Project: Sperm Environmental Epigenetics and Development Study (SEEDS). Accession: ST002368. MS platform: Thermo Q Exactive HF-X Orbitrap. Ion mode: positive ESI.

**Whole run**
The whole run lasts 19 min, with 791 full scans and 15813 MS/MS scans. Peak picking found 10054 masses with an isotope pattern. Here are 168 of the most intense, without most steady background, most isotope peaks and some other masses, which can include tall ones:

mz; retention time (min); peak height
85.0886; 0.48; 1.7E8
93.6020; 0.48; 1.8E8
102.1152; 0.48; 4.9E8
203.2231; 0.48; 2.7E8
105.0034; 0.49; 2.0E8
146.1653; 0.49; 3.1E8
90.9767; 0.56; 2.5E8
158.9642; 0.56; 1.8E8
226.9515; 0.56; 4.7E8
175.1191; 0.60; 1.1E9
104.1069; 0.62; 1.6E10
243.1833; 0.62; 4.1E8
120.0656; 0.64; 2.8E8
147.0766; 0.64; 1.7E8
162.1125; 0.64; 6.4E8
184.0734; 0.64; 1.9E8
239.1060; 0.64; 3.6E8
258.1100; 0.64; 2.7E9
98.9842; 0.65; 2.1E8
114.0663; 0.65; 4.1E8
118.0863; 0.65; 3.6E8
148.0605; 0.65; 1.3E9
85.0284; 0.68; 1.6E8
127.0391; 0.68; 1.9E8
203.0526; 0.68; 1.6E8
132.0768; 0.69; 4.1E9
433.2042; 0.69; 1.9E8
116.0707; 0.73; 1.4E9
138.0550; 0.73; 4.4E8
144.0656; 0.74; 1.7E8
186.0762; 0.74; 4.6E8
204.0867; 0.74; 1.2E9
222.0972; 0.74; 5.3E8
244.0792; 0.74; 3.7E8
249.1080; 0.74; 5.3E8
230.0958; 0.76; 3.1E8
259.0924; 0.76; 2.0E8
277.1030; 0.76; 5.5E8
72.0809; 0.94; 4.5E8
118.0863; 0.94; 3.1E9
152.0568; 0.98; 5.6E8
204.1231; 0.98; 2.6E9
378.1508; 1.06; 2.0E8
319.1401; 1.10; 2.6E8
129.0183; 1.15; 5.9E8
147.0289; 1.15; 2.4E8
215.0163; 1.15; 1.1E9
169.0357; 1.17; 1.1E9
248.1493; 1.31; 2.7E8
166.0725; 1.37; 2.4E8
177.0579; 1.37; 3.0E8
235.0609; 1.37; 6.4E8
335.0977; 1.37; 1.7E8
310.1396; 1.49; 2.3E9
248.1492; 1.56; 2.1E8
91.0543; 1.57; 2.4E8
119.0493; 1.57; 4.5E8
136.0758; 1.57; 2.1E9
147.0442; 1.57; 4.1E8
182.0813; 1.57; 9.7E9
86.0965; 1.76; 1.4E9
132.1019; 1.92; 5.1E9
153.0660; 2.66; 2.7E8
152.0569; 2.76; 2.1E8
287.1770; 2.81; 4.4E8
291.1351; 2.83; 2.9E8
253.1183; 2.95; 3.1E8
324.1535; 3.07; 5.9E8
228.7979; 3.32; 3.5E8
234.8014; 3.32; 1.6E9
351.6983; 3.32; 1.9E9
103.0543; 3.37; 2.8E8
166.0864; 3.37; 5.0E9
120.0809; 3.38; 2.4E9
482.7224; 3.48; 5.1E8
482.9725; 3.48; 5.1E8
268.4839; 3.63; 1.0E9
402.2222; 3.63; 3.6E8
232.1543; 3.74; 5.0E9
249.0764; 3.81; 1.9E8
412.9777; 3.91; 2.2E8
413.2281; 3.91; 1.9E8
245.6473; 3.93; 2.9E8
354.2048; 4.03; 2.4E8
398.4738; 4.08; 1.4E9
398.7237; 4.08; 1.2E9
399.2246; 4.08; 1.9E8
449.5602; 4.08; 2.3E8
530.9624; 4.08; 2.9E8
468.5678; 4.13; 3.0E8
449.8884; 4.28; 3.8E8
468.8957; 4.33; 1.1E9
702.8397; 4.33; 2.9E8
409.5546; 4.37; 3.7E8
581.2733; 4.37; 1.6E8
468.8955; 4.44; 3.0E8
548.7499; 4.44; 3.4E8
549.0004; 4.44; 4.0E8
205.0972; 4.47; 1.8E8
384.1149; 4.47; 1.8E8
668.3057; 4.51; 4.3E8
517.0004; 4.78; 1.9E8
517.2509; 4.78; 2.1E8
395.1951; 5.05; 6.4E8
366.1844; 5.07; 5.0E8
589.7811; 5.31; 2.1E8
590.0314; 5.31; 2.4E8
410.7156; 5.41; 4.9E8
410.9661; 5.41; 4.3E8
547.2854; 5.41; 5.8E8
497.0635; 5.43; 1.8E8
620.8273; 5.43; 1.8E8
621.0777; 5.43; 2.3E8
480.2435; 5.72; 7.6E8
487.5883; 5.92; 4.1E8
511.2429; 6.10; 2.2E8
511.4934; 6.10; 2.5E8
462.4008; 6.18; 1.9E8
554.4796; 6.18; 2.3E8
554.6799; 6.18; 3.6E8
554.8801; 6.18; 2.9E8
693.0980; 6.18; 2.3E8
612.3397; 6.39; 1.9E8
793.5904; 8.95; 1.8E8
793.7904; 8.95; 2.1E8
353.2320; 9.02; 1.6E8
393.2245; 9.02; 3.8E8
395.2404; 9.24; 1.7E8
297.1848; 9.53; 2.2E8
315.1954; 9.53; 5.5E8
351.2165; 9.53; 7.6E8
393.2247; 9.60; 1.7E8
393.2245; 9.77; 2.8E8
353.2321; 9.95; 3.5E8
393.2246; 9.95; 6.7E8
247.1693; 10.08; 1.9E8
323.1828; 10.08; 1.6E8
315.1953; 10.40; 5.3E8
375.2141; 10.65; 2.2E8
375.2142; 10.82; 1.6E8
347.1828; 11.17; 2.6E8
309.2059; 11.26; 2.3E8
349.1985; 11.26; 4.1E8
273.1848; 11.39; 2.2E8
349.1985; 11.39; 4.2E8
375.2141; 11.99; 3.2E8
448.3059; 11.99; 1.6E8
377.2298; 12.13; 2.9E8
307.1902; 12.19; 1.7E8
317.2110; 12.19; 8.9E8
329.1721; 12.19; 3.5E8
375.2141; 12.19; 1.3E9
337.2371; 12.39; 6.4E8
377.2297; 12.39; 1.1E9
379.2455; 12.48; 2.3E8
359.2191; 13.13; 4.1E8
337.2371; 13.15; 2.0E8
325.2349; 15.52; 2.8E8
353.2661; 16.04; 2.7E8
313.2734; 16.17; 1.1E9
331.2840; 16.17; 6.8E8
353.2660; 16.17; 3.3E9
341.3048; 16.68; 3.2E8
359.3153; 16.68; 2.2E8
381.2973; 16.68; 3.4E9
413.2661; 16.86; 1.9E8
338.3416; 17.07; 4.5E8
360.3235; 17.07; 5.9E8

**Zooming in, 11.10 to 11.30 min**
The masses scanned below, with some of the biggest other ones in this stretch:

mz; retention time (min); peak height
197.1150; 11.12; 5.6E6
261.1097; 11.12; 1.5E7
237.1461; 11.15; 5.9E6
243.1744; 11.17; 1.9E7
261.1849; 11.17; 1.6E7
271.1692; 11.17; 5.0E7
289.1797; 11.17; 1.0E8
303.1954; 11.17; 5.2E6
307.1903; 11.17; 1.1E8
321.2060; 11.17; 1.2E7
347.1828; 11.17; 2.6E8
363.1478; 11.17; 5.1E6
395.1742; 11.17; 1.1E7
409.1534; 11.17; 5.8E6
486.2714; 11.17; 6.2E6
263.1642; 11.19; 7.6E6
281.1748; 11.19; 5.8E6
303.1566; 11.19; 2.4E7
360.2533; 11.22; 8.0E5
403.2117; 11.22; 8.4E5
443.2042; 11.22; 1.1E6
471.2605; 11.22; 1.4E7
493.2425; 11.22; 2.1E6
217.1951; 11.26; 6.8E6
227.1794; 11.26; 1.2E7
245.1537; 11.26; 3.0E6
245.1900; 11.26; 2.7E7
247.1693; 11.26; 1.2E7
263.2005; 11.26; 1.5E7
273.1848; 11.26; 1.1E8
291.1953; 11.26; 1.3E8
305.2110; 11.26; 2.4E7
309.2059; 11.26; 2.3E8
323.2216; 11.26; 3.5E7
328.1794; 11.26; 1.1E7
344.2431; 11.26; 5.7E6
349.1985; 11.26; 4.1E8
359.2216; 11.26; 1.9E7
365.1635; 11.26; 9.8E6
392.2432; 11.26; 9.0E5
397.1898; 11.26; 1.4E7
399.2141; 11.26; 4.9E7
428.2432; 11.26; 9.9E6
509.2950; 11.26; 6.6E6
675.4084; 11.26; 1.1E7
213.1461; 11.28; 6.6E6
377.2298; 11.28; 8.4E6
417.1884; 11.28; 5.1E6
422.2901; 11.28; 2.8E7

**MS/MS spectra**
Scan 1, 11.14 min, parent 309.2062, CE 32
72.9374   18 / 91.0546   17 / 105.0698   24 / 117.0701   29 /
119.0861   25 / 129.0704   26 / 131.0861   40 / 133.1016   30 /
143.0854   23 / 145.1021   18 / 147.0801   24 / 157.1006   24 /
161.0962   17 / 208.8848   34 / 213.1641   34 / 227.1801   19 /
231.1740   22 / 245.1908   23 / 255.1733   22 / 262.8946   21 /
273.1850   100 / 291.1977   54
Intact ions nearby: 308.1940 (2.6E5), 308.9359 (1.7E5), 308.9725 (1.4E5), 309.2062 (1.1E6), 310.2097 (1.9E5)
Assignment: Losses from the precursor: 2 H2O to 273.1850, CH2O2 + H2O to 245.1908. By mass alone: 133.1016 C10H13+, 131.0861 C10H11+, 119.0861 C9H11+, 117.0701 C9H9+, 105.0698 C8H9+, 91.0546 C7H7+. Commonly read as 91.0546 (benzyl or tropylium), though other structures fit.

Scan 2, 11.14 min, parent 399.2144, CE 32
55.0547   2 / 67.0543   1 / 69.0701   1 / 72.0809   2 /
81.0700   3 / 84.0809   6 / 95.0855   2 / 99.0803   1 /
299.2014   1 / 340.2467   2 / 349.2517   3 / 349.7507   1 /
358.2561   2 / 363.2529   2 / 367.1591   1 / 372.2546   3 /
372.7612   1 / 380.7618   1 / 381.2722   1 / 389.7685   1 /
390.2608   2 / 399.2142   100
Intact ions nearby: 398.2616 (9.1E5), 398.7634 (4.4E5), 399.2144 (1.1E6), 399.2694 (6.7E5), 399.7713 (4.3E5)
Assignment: By mass alone: 99.0803 C6H11O+, 95.0855 C7H11+, 84.0809 C5H10N+, 81.0700 C6H9+, 72.0809 C4H10N+, 69.0701 C5H9+, 67.0543 C5H7+, 55.0547 C4H7+. Commonly read as 84.0809 (lysine or pipecolate immonium), though other structures fit. The spectrum may be mixed.

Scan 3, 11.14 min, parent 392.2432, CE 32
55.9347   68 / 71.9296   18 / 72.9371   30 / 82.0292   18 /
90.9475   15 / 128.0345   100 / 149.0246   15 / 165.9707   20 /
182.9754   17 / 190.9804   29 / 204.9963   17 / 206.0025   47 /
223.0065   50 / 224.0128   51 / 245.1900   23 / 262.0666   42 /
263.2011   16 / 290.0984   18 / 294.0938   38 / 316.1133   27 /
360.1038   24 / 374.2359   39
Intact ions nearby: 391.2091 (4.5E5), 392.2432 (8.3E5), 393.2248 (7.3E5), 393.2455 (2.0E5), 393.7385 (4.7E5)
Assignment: Tentative composition C22H34NO5+. This scan alone may not settle the call. Some main peaks are unassigned, so the spectrum may be mixed.

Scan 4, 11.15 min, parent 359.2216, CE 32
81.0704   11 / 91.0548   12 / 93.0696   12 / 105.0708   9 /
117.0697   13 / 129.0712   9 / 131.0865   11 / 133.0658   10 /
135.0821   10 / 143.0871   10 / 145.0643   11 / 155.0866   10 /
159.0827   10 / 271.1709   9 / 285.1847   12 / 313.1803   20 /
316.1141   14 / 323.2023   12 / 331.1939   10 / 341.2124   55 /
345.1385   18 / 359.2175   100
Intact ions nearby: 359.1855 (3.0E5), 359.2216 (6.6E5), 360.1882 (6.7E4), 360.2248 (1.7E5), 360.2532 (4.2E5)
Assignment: Losses from the precursor: H2O to 341.2124, C2H6O to 313.1803. By mass alone: 117.0697 C9H9+, 93.0696 C7H9+, 91.0548 C7H7+, 81.0704 C6H9+. Commonly read as 91.0548 (benzyl or tropylium), though other structures fit.

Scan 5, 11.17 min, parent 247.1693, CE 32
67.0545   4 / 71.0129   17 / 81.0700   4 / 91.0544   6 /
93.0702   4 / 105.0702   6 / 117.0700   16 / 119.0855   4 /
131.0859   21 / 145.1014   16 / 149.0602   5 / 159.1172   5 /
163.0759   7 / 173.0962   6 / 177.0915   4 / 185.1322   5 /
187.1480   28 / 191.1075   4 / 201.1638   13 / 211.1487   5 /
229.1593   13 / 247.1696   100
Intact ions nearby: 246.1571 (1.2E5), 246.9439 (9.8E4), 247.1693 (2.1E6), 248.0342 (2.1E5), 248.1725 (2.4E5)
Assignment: The ion is C16H23O2+. Estimated probability 1.00.
Annotated peaks:
m/z 67.0545 C5H7+
m/z 71.0129 C3H3O2+
m/z 81.0700 C6H9+
m/z 91.0544 C7H7+
m/z 93.0702 C7H9+
m/z 105.0702 C8H9+
m/z 117.0700 C9H9+
m/z 119.0855 C9H11+
m/z 131.0859 C10H11+
m/z 145.1014 C11H13+
m/z 149.0602 C9H9O2+ (loss of C7H14)
m/z 159.1172 C12H15+ (loss of C4H8O2)
m/z 163.0759 C10H11O2+ (loss of C6H12)
m/z 173.0962 C12H13O+ (loss of C4H10O)
m/z 177.0915 C11H13O2+ (loss of C5H10)
m/z 185.1322 C14H17+ (loss of C2H6O2)
m/z 187.1480 C14H19+ (loss of C2H4O2)
m/z 191.1075 C12H15O2+ (loss of C4H8)
m/z 201.1638 C15H21+ (loss of CH2O2)
m/z 211.1487 C16H19+ (loss of 2 H2O)
m/z 229.1593 C16H21O+ (loss of H2O)
m/z 247.1696 C16H23O2+ (precursor)

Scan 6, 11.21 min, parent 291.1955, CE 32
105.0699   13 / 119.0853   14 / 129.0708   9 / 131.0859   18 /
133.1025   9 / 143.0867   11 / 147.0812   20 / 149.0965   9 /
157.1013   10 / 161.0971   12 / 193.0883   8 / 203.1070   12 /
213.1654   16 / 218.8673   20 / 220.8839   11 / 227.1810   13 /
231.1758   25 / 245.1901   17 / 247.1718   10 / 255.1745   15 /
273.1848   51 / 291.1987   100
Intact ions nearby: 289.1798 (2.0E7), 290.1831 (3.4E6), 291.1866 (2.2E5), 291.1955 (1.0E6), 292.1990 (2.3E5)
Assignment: Losses from the precursor: H2O to 273.1848, 2 H2O to 255.1745, CH2O2 to 245.1901. By mass alone: 157.1013 C12H13+, 149.0965 C10H13O+, 131.0859 C10H11+, 119.0853 C9H11+, 105.0699 C8H9+.

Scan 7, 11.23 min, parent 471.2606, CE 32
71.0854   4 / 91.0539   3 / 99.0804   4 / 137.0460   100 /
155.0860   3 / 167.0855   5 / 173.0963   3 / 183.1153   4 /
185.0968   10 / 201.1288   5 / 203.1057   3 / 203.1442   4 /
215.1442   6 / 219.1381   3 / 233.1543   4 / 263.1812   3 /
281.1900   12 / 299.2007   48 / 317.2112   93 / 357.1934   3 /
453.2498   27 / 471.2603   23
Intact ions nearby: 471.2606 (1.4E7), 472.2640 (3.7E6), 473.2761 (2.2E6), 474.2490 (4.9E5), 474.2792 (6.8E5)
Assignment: Tentative composition C25H35N4O5+. This scan alone may not settle the call. Estimated probability 0.72.
Annotated peaks:
m/z 99.0804 C6H11O+
m/z 137.0460 C5H5N4O+
m/z 167.0855 C13H11+
m/z 185.0968 C13H13O+
m/z 203.1442 C14H19O+
m/z 215.1442 C15H19O+
m/z 281.1900 C20H25O+
m/z 299.2007 C20H27O2+
m/z 317.2112 C20H29O3+
m/z 453.2498 C25H33N4O4+ (loss of H2O)
m/z 471.2603 C25H35N4O5+ (precursor)

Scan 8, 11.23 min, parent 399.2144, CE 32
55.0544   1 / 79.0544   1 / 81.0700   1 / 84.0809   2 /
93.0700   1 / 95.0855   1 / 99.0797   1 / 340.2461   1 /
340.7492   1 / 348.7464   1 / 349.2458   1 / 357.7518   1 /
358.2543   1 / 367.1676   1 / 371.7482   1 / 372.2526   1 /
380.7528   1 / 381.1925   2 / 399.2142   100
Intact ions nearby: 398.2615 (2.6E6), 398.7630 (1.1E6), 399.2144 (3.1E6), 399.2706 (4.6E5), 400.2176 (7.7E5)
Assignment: By mass alone: 95.0855 C7H11+, 93.0700 C7H9+, 84.0809 C5H10N+, 81.0700 C6H9+, 79.0544 C6H7+, 55.0544 C4H7+. Commonly read as 84.0809 (lysine or pipecolate immonium), though other structures fit.

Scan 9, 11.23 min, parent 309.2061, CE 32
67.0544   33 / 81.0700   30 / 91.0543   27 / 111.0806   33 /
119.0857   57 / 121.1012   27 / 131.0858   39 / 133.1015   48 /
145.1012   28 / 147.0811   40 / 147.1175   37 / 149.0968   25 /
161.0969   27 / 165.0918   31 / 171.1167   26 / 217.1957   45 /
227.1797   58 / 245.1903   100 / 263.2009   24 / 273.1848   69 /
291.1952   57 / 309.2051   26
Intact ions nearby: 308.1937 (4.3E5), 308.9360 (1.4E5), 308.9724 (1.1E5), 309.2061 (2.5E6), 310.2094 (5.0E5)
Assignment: The ion is C18H29O4+. Estimated probability 0.99.
Annotated peaks:
m/z 67.0544 C5H7+
m/z 81.0700 C6H9+
m/z 91.0543 C7H7+
m/z 111.0806 C7H11O+
m/z 119.0857 C9H11+
m/z 121.1012 C9H13+
m/z 131.0858 C10H11+
m/z 133.1015 C10H13+
m/z 145.1012 C11H13+
m/z 147.0811 C10H11O+
m/z 147.1175 C11H15+
m/z 149.0968 C10H13O+
m/z 161.0969 C11H13O+
m/z 165.0918 C10H13O2+
m/z 217.1957 C16H25+ (loss of C2H4O4)
m/z 227.1797 C17H23+
m/z 245.1903 C17H25O+ (loss of CH2O2 + H2O)
m/z 263.2009 C17H27O2+ (loss of CH2O2)
m/z 273.1848 C18H25O2+ (loss of 2 H2O)
m/z 291.1952 C18H27O3+ (loss of H2O)
m/z 309.2051 C18H29O4+ (precursor)

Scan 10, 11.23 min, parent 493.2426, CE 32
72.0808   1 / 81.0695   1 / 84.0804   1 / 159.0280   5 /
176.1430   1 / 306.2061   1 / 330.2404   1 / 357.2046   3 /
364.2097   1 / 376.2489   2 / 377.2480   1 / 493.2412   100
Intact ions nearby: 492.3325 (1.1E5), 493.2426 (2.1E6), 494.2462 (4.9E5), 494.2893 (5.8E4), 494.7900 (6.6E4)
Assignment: By mass alone: 84.0804 C5H10N+, 81.0695 C6H9+, 72.0808 C4H10N+. Candidate ion formulas, none certain: C25H34N4NaO5+, score 0.38.

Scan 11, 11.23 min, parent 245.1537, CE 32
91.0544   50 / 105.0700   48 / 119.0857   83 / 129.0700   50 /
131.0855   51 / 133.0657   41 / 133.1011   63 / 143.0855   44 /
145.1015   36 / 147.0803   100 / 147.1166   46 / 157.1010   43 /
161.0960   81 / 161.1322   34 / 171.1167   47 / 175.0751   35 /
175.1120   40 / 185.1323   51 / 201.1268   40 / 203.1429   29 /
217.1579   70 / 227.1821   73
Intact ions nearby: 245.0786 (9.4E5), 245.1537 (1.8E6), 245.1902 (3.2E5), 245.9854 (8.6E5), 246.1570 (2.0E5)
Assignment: The ion is C16H21O2+. Estimated probability 0.99.
Annotated peaks:
m/z 91.0544 C7H7+
m/z 105.0700 C8H9+
m/z 119.0857 C9H11+
m/z 129.0700 C10H9+
m/z 131.0855 C10H11+
m/z 133.0657 C9H9O+
m/z 133.1011 C10H13+
m/z 143.0855 C11H11+
m/z 145.1015 C11H13+
m/z 147.0803 C10H11O+ (loss of C6H10O)
m/z 147.1166 C11H15+ (loss of C5H6O2)
m/z 157.1010 C12H13+ (loss of C4H8O2)
m/z 161.0960 C11H13O+ (loss of C5H8O)
m/z 161.1322 C12H17+ (loss of C4H4O2)
m/z 171.1167 C13H15+ (loss of C3H6O2)
m/z 175.0751 C11H11O2+ (loss of C5H10)
m/z 175.1120 C12H15O+ (loss of C4H6O)
m/z 185.1323 C14H17+ (loss of C2H4O2)
m/z 201.1268 C14H17O+ (loss of C2H4O)
m/z 203.1429 C14H19O+ (loss of C2H2O)
m/z 217.1579 C15H21O+ (loss of CO)

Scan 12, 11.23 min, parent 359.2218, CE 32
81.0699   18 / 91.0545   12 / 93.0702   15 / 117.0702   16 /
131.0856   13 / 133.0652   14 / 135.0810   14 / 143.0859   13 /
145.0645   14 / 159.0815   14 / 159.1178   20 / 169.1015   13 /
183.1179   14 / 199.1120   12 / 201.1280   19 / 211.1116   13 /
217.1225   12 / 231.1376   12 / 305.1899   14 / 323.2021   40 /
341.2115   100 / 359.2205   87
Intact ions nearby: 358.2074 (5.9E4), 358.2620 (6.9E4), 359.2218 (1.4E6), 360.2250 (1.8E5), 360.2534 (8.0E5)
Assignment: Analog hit: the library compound | CCCCC=CC=CC1=C(C=CCCCCC(=O)O)CCC1=O | [M+H]+ | delta +42.0106 | +C2H2O. So [M+H]+ of C22H30O4. Treat the relationship as a lead only.
Annotated peaks:
m/z 81.0699 C6H9+
m/z 91.0545 C7H7+
m/z 93.0702 C7H9+
m/z 117.0702 C9H9+
m/z 131.0856 C10H11+
m/z 133.0652 C9H9O+
m/z 135.0810 C9H11O+
m/z 143.0859 C11H11+
m/z 145.0645 C10H9O+
m/z 159.0815 C11H11O+
m/z 169.1015 C13H13+
m/z 183.1179 C14H15+
m/z 199.1120 C14H15O+
m/z 201.1280 C14H17O+
m/z 211.1116 C15H15O+
m/z 217.1225 C14H17O2+
m/z 231.1376 C15H19O2+
m/z 323.2021 C22H27O2+ (loss of 2 H2O)
m/z 341.2115 C22H29O3+ (loss of H2O)
m/z 359.2205 C22H31O4+ (precursor)

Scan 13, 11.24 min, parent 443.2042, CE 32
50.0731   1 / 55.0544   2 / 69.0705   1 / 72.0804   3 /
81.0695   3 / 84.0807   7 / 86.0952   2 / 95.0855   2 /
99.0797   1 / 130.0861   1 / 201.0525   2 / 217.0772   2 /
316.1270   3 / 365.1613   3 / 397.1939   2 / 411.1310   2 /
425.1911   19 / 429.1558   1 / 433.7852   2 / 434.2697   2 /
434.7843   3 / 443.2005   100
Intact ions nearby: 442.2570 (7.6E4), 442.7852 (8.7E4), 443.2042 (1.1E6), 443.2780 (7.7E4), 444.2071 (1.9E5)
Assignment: By mass alone: 130.0861 C6H12NO2+, 95.0855 C7H11+, 84.0807 C5H10N+, 81.0695 C6H9+, 72.0804 C4H10N+, 69.0705 C5H9+, 55.0544 C4H7+. Commonly read as 84.0807 (lysine or pipecolate immonium), though other structures fit.

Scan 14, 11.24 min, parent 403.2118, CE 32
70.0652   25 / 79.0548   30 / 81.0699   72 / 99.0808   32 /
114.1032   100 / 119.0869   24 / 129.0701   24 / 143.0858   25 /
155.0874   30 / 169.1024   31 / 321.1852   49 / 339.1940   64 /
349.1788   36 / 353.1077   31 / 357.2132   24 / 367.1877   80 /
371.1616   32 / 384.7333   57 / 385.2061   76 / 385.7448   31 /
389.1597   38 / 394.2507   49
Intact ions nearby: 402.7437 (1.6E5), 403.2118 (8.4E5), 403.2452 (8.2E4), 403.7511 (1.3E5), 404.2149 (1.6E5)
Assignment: By mass alone: 143.0858 C11H11+, 129.0701 C10H9+, 99.0808 C6H11O+, 81.0699 C6H9+, 79.0548 C6H7+, 70.0652 C4H8N+. Commonly read as 70.0652 (proline immonium), though other structures fit.

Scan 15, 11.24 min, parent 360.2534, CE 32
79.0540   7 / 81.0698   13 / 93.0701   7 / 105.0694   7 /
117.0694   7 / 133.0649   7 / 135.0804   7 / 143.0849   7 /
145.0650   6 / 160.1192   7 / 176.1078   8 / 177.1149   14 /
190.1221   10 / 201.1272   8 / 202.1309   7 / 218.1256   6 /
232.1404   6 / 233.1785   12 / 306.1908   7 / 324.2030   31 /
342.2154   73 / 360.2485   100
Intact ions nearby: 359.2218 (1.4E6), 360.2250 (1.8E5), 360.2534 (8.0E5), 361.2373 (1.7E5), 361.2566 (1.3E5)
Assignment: By mass alone: 135.0804 C9H11O+, 105.0694 C8H9+, 93.0701 C7H9+, 81.0698 C6H9+, 79.0540 C6H7+.

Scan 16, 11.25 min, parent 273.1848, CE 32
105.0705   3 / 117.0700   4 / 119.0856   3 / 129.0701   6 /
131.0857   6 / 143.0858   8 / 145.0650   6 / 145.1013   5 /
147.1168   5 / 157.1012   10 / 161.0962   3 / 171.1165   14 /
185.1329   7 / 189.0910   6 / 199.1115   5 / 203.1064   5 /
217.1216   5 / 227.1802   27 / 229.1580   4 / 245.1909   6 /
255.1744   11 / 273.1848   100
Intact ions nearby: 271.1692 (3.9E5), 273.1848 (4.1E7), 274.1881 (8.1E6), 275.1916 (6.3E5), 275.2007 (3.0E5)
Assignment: Appears at about the same time as scan 9, and together they fit one molecule, C18H28O4, as [M+H]+ there and [M+H-2H2O]+ here. The ion is then C18H25O2+.
Annotated peaks:
m/z 105.0705 C8H9+
m/z 117.0700 C9H9+
m/z 119.0856 C9H11+
m/z 129.0701 C10H9+
m/z 131.0857 C10H11+
m/z 143.0858 C11H11+
m/z 145.0650 C10H9O+
m/z 145.1013 C11H13+
m/z 147.1168 C11H15+
m/z 157.1012 C12H13+
m/z 161.0962 C11H13O+
m/z 171.1165 C13H15+
m/z 185.1329 C14H17+ (loss of C4H8O2)
m/z 189.0910 C12H13O2+ (loss of C6H12)
m/z 199.1115 C14H15O+ (loss of C4H10O)
m/z 203.1064 C13H15O2+ (loss of C5H10)
m/z 227.1802 C17H23+ (loss of CH2O2)
m/z 229.1580 C16H21O+ (loss of C2H4O)
m/z 245.1909 C17H25O+ (loss of CO)
m/z 255.1744 C18H23O+ (loss of H2O)
m/z 273.1848 C18H25O2+ (precursor)

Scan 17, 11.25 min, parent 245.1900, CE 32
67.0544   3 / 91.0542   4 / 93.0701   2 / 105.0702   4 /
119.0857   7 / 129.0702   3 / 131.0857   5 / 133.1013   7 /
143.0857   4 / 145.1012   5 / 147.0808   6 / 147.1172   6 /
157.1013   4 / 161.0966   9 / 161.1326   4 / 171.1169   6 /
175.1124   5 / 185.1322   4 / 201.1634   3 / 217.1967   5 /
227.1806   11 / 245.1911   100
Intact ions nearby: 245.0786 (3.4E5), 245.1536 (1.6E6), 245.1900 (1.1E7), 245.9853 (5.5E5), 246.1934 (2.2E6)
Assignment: Comes out with scan 9, whose fragments include this mass, so it may be a piece formed before the scan. Going by this scan only: The ion is C17H25O+. Estimated probability 1.00.
Annotated peaks:
m/z 67.0544 C5H7+
m/z 91.0542 C7H7+
m/z 93.0701 C7H9+
m/z 105.0702 C8H9+
m/z 119.0857 C9H11+
m/z 129.0702 C10H9+
m/z 131.0857 C10H11+
m/z 133.1013 C10H13+
m/z 143.0857 C11H11+
m/z 145.1012 C11H13+
m/z 147.0808 C10H11O+ (loss of C7H14)
m/z 147.1172 C11H15+ (loss of C6H10O)
m/z 157.1013 C12H13+ (loss of C5H12O)
m/z 161.0966 C11H13O+ (loss of C6H12)
m/z 161.1326 C12H17+ (loss of C5H8O)
m/z 171.1169 C13H15+ (loss of C4H10O)
m/z 175.1124 C12H15O+ (loss of C5H10)
m/z 185.1322 C14H17+ (loss of C3H8O)
m/z 201.1634 C15H21+ (loss of C2H4O)
m/z 227.1806 C17H23+ (loss of H2O)
m/z 245.1911 C17H25O+ (precursor)

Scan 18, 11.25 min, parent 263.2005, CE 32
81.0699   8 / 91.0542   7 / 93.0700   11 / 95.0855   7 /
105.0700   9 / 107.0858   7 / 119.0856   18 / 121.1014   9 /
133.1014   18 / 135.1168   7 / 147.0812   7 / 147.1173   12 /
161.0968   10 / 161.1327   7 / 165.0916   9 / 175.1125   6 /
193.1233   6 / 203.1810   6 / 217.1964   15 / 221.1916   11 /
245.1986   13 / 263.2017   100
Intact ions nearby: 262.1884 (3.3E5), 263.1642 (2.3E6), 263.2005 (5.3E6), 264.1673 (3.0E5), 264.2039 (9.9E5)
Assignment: The ion is C17H27O2+. Estimated probability 1.00.
Annotated peaks:
m/z 81.0699 C6H9+
m/z 91.0542 C7H7+
m/z 93.0700 C7H9+
m/z 95.0855 C7H11+
m/z 105.0700 C8H9+
m/z 107.0858 C8H11+
m/z 119.0856 C9H11+
m/z 121.1014 C9H13+
m/z 133.1014 C10H13+
m/z 135.1168 C10H15+
m/z 147.0812 C10H11O+
m/z 147.1173 C11H15+
m/z 161.0968 C11H13O+
m/z 161.1327 C12H17+
m/z 165.0916 C10H13O2+ (loss of C7H14)
m/z 175.1125 C12H15O+ (loss of C5H12O)
m/z 193.1233 C12H17O2+ (loss of C5H10)
m/z 263.2017 C17H27O2+ (precursor)

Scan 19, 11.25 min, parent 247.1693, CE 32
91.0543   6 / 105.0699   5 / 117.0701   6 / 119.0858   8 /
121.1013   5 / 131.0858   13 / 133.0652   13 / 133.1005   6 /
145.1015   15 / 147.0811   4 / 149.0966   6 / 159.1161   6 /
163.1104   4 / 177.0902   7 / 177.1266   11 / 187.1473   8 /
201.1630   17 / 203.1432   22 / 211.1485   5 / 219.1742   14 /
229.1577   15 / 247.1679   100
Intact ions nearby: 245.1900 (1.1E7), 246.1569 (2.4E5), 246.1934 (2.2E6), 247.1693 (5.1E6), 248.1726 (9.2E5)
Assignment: Losses from the precursor: CO to 219.1742, 2 H2O to 211.1485, CH2O2 to 201.1630, C2H4O2 to 187.1473. By mass alone: 149.0966 C10H13O+, 145.1015 C11H13+, 131.0858 C10H11+, 121.1013 C9H13+, 119.0858 C9H11+, 117.0701 C9H9+, 105.0699 C8H9+, 91.0543 C7H7+. Commonly read as 91.0543 (benzyl or tropylium), though other structures fit.

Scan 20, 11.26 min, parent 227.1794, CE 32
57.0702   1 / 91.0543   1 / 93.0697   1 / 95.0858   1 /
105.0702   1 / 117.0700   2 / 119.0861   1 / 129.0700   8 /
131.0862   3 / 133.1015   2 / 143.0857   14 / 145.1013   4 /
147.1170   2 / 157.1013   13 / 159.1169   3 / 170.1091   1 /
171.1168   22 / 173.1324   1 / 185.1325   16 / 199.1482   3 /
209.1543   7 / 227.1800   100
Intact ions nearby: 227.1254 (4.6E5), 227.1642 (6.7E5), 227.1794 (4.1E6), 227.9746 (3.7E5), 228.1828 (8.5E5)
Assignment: Elutes with scan 9, whose fragments include this mass, so it may be a piece broken off in the ion source. Without that clue: The ion is C17H23+. Estimated probability 1.00.
Annotated peaks:
m/z 57.0702 C4H9+
m/z 91.0543 C7H7+
m/z 93.0697 C7H9+
m/z 95.0858 C7H11+
m/z 105.0702 C8H9+
m/z 117.0700 C9H9+
m/z 119.0861 C9H11+
m/z 129.0700 C10H9+ (loss of C7H14)
m/z 131.0862 C10H11+ (loss of C7H12)
m/z 133.1015 C10H13+ (loss of C7H10)
m/z 143.0857 C11H11+ (loss of C6H12)
m/z 145.1013 C11H13+ (loss of C6H10)
m/z 147.1170 C11H15+ (loss of C6H8)
m/z 157.1013 C12H13+ (loss of C5H10)
m/z 159.1169 C12H15+ (loss of C5H8)
m/z 171.1168 C13H15+ (loss of C4H8)
m/z 173.1324 C13H17+ (loss of C4H6)
m/z 185.1325 C14H17+ (loss of C3H6)
m/z 199.1482 C15H19+ (loss of C2H4)
m/z 227.1800 C17H23+ (precursor)

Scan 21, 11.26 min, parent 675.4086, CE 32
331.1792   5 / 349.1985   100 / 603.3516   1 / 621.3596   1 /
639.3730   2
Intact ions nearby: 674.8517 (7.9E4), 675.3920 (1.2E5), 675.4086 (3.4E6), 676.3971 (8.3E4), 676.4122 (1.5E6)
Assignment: Tentative composition C36H60NaO10+. Estimated probability 0.53.
Annotated peaks:
m/z 349.1985 C18H30NaO5+

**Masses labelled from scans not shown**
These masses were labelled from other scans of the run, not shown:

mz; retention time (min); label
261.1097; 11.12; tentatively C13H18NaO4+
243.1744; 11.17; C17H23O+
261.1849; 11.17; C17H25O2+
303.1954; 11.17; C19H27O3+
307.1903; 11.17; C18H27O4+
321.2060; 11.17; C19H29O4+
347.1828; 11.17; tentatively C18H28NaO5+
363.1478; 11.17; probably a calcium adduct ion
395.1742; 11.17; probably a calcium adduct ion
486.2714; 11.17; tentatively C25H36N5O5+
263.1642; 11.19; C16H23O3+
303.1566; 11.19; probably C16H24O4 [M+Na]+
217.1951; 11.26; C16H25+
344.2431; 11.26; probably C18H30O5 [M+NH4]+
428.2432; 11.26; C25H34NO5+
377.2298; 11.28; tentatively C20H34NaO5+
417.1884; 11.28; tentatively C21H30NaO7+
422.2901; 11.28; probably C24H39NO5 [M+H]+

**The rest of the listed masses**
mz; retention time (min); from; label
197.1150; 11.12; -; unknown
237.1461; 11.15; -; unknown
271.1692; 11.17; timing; probably [M+H-2H2O]+ of the molecule that gives 307.1903 (C18H26O4)
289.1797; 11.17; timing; probably [M+H-H2O]+ of the molecule that gives 307.1903 (C18H26O4)
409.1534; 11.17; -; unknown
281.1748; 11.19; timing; probably [M+H]+ of the molecule that gives 303.1566 (C16H24O4)
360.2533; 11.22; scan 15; unknown
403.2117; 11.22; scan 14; unknown
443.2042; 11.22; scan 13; unknown
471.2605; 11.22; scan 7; tentatively C25H35N4O5+
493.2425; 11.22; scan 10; unknown
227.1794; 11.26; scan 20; C17H23+
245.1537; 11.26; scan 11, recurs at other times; C16H21O2+ (perhaps background, or a peak's tail)
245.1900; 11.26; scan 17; C17H25O+
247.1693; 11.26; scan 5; C16H23O2+
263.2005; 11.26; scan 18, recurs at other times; C17H27O2+ (perhaps background, or a peak's tail)
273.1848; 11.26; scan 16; C18H25O2+
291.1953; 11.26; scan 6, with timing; probably [M+H-2H2O]+ of the molecule that gives 344.2431 (C18H30O5)
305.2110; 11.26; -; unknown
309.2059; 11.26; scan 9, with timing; probably [M+H-H2O]+ of the molecule that gives 344.2431 (C18H30O5)
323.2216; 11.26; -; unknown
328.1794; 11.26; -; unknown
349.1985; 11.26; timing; probably [M+Na]+ of the molecule that gives 344.2431 (C18H30O5)
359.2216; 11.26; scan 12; probably C22H30O4 [M+H]+
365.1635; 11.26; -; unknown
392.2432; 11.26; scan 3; tentatively C22H34NO5+ (the spectrum may be mixed)
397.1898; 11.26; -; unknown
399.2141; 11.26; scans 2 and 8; unknown
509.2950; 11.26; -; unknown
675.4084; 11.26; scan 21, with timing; probably [2M+Na]+ of the molecule that gives 344.2431 (C18H30O5)
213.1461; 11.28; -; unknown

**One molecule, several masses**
- At 11.17 min, 3 masses probably come from one molecule, C18H26O4: 307.1903 [M+H]+, 289.1797 [M+H-H2O]+ and 271.1692 [M+H-2H2O]+.
- At 11.19 min, 2 masses probably come from one molecule, C16H24O4: 303.1566 [M+Na]+ and 281.1748 [M+H]+.
- At 11.26 min, 5 masses probably come from one molecule, C18H30O5: 344.2431 [M+NH4]+, 349.1985 [M+Na]+, 309.2059 [M+H-H2O]+, 291.1953 [M+H-2H2O]+ and 675.4084 [2M+Na]+.